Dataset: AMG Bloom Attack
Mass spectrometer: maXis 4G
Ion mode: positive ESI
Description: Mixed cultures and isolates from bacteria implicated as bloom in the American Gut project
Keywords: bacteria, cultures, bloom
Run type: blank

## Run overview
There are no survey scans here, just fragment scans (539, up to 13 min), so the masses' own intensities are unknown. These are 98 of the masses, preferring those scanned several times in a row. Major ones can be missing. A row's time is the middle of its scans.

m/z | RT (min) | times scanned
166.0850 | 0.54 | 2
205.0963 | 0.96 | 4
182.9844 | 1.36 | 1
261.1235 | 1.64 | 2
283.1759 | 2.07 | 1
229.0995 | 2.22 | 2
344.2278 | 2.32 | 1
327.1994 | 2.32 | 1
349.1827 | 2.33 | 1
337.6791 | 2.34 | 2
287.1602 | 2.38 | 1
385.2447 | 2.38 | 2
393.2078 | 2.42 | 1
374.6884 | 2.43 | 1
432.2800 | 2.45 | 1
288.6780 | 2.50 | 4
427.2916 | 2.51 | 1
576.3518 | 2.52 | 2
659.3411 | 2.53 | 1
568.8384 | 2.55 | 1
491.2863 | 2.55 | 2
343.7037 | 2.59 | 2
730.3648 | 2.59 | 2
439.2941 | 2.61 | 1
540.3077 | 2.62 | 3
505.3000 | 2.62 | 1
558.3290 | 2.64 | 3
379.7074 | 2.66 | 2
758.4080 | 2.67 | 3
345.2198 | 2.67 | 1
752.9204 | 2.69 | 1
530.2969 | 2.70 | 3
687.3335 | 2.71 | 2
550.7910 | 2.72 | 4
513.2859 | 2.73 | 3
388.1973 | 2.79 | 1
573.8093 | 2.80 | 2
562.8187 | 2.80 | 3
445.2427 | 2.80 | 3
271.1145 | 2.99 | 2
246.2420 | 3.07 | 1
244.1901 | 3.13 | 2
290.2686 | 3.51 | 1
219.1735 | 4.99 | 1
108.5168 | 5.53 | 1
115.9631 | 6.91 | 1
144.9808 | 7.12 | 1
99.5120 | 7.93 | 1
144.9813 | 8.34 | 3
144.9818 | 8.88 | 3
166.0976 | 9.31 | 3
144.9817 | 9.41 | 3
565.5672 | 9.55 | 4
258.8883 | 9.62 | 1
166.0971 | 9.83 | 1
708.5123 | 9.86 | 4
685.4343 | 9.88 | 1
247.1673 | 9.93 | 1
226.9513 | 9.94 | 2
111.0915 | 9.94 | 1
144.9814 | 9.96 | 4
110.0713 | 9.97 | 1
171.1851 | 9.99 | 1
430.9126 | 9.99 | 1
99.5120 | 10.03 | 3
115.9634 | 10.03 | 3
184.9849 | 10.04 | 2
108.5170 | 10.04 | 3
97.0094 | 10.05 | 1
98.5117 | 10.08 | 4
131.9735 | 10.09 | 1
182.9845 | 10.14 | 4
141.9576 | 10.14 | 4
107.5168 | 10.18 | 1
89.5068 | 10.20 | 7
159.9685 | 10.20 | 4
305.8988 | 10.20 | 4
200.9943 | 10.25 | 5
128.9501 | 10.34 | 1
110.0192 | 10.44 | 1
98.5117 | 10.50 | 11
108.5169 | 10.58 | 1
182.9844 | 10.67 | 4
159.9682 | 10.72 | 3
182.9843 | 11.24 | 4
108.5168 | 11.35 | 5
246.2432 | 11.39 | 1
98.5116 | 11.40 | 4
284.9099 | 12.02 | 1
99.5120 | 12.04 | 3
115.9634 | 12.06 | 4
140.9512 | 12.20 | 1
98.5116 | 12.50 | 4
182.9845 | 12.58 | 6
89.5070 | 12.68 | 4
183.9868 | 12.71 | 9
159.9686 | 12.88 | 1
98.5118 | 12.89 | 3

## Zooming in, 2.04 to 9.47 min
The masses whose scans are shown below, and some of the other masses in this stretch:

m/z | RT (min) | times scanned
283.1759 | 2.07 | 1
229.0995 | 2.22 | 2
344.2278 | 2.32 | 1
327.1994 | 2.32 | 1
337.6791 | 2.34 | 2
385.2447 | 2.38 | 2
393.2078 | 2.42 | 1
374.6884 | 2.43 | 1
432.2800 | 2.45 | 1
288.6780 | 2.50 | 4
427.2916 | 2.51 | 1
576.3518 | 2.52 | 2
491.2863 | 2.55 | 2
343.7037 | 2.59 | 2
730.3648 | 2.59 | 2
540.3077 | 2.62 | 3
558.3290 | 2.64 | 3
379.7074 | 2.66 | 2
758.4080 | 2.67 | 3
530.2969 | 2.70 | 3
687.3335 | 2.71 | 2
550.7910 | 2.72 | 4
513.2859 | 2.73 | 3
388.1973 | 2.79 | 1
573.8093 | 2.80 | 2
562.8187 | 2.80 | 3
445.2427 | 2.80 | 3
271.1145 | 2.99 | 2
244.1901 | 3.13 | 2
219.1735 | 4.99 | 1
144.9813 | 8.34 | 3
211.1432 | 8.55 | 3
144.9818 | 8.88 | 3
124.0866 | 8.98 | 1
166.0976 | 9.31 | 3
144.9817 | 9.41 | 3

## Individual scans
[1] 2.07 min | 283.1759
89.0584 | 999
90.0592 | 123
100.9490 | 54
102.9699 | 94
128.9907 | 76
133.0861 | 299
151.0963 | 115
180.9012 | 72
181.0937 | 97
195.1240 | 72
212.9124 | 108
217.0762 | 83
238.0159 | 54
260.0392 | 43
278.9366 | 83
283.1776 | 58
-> Ranked ion formulas (unconfirmed): C12H27O7+, score 0.27.

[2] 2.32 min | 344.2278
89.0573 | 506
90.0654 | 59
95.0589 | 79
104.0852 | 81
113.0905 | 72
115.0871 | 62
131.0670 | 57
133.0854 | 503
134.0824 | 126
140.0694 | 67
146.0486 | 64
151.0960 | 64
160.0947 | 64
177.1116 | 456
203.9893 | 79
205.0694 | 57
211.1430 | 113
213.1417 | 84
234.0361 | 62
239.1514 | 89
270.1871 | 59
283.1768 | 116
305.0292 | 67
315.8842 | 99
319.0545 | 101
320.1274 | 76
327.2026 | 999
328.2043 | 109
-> Likely heptaethylene glycol, OCCOCCOCCOCCOCCOCCOCCO (C14H30O8, [M+NH4]+). Class: Organooxygen compounds. This scan alone may not settle the call.
Assigned peaks: 133.0854: C6H13O3+ (piece *CCOCCOCCO) | 151.0960: C6H15O4+ (piece *OCCOCCOCCO) | 177.1116: C8H17O4+ (piece *CCOCCOCCOCCO) | 283.1768: C12H27O7+ (piece *OCCOCCOCCOCCOCCOCCO) | 327.2026: C14H31O8+ (NH3 lost)
Candidates for C14H30O8 [M+NH4]+, with the chance of each: heptaethylene glycol, OCCOCCOCCOCCOCCOCCOCCO (89%) | not listed (11%)

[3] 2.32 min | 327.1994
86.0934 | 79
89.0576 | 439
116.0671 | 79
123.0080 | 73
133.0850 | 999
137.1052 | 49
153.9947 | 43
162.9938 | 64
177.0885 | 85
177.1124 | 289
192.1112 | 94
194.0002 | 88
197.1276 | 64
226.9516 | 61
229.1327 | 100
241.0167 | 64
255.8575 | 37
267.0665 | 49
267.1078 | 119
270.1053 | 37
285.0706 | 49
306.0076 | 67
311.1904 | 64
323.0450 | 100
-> Comes out with scan 2, and together they fit one molecule, C14H30O8, as [M+NH4]+ there and [M+H]+ here. Without that clue: Tentatively Dodecylbenzenesulfonic acid, CCCCCCCCCCCCc1ccc(S(=O)(=O)O)cc1 or a related isomer (C18H30O3S, [M+H]+). Some main peaks are unassigned, so the spectrum may be mixed.

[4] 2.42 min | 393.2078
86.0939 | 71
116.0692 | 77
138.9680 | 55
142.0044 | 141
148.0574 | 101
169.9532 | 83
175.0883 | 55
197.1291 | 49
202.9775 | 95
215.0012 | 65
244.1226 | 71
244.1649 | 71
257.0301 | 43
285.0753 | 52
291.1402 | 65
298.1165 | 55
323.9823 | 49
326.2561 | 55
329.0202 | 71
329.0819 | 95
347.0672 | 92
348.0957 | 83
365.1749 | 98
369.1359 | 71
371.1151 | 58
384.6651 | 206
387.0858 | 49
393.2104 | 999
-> Mass differences fit C2H4 to 365.1749.

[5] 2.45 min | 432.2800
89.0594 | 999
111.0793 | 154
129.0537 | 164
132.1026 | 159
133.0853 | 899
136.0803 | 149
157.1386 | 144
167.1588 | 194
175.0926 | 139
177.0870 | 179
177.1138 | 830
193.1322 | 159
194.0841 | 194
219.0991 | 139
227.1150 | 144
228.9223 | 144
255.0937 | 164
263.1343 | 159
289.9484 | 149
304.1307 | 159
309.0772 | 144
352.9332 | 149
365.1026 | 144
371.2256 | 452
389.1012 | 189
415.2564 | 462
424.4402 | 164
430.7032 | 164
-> Ion formula probably C18H42NO10+. The call may need more than this one scan.
Assigned peaks: 89.0594: C4H9O2+ | 111.0793: C7H11O+ | 129.0537: C6H9O3+ | 133.0853: C6H13O3+ | 219.0991: C13H15O3+ | 371.2256: C16H35O9+ (C2H7NO lost) | 415.2564: C18H39O10+ (NH3 lost)

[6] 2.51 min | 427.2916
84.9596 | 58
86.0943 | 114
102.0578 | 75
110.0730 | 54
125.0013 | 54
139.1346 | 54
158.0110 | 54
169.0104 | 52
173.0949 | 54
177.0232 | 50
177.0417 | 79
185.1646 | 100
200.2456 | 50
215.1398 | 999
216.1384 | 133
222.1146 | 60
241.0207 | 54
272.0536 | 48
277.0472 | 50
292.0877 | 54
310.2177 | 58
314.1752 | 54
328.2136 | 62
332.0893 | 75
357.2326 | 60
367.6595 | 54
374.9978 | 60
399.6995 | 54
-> Likely formula C21H38N4O5 ([M+H]+, ion C21H39N4O5+). This scan alone may not settle the call.
Assigned peaks: 173.0949: C12H13O+ | 185.1646: C10H21N2O+ | 215.1398: C10H19N2O3+ | 216.1384: C14H18NO+
Candidates for C21H38N4O5 [M+H]+, with the chance of each: CC(C)CC(NC(=O)C(N)C(C)C)C(=O)N1CCCC1C(=O)NC(C(=O)O)C(C)C (9%) | CCC(C)C(NC(=O)C(N)C(C)C)C(=O)N1CCCC1C(=O)NC(C(=O)O)C(C)C (in silico) (5%) | not listed (86%)

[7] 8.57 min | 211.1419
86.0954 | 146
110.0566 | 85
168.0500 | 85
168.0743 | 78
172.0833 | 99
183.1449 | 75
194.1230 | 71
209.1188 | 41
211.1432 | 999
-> Ion formula C11H19N2O2+; adduct and structure open. This scan alone may not settle the call.

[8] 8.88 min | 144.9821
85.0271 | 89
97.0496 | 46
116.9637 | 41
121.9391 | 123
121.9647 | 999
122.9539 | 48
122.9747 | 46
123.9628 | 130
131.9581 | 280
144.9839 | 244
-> Reads as inorganic or metal-containing ion.

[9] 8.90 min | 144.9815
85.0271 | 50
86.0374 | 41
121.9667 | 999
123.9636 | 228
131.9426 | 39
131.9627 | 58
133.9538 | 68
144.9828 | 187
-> Reads as inorganic or metal-containing ion.

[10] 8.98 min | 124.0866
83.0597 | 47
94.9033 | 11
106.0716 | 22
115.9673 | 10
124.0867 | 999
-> Ion formula probably C6H10N3+.
Assigned peaks: 83.0597: C4H7N2+ (C2H3N lost) | 124.0867: precursor

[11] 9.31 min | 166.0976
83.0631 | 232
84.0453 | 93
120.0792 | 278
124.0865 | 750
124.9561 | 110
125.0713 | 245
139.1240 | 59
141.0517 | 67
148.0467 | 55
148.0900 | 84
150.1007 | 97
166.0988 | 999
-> Ion formula probably C8H12N3O+.
Assigned peaks: 84.0453: C4H6NO+ (C4H6N2 lost) | 124.0865: C6H10N3+ (C2H2O lost) | 125.0713: C6H9N2O+ (C2H3N lost) | 166.0988: precursor

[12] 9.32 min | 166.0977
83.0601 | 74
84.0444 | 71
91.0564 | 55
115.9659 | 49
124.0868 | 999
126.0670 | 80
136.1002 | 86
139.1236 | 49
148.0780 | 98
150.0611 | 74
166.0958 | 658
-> Likely formula C8H11N3O ([M+H]+, ion C8H12N3O+). This scan alone may not settle the call.
Assigned peaks: 83.0601: C4H7N2+ (C4H5NO lost) | 84.0444: C4H6NO+ (C4H6N2 lost) | 124.0868: C6H10N3+ (C2H2O lost) | 126.0670: C5H8N3O+ (C3H4 lost) | 166.0958: precursor
Candidates for C8H11N3O [M+H]+, with the chance of each: CC(=O)Nc1cnc(C)nc1C (in silico) (6%) | N-(2,5-dimethylpyrimidin-4-yl)acetamide, CC(=O)Nc1nc(C)ncc1C (in silico) (5%) | N-(4,6-dimethylpyrimidin-2-yl)acetamide, CC(=O)Nc1nc(C)cc(C)n1 (5%) | 1-(4,6-dimethyl-1,3,5-triazin-2-yl)propan-2-one, CC(=O)Cc1nc(C)nc(C)n1 (5%) | not listed (79%)

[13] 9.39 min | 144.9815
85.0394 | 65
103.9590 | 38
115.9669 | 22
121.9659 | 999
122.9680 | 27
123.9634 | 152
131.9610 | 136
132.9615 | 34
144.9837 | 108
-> Reads as inorganic or metal-containing ion.

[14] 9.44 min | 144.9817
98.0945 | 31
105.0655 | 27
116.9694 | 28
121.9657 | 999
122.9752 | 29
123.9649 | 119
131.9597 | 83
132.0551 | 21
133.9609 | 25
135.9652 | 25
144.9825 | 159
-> Reads as inorganic or metal-containing ion.

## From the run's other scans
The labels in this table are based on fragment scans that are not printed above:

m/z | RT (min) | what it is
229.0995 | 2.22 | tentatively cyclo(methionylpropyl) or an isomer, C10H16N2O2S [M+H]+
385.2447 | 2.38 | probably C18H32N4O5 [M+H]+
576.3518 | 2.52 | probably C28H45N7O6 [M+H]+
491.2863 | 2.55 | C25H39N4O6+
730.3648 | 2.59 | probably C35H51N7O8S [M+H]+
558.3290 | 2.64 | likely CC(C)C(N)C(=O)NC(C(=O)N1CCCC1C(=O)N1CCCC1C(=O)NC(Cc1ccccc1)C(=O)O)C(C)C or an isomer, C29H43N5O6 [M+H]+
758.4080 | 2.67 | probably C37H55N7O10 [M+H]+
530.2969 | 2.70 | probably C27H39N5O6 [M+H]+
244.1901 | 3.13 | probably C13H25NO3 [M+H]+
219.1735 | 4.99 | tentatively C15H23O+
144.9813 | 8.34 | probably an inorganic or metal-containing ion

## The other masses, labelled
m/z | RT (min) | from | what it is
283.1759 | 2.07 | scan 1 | unknown
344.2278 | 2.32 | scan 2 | likely heptaethylene glycol, C14H30O8 [M+NH4]+, usually a lab contaminant
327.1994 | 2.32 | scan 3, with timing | tentatively Dodecylbenzenesulfonic acid or an isomer, C18H30O3S [M+H]+ (the spectrum may be mixed), usually a lab contaminant, though it may just be [M+H]+ of the molecule that gives 344.2278 (likely heptaethylene glycol), usually a lab contaminant
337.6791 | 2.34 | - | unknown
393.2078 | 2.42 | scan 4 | unknown
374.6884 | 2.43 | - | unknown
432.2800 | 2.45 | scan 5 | tentatively C18H42NO10+
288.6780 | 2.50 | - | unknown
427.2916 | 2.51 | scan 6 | probably C21H38N4O5 [M+H]+
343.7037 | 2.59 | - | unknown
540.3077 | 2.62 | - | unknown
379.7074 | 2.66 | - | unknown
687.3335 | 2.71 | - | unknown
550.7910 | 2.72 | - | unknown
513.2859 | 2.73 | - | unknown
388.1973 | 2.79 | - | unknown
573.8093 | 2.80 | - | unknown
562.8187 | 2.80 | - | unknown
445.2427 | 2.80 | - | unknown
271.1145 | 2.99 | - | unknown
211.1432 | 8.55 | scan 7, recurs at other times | probably C11H19N2O2+ (perhaps background, or a peak's tail)
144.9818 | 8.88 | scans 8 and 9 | probably an inorganic or metal-containing ion
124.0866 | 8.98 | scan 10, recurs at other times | tentatively C6H10N3+ (perhaps background, or a peak's tail)
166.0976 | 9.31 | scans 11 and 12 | probably C8H11N3O [M+H]+
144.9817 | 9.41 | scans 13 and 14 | probably an inorganic or metal-containing ion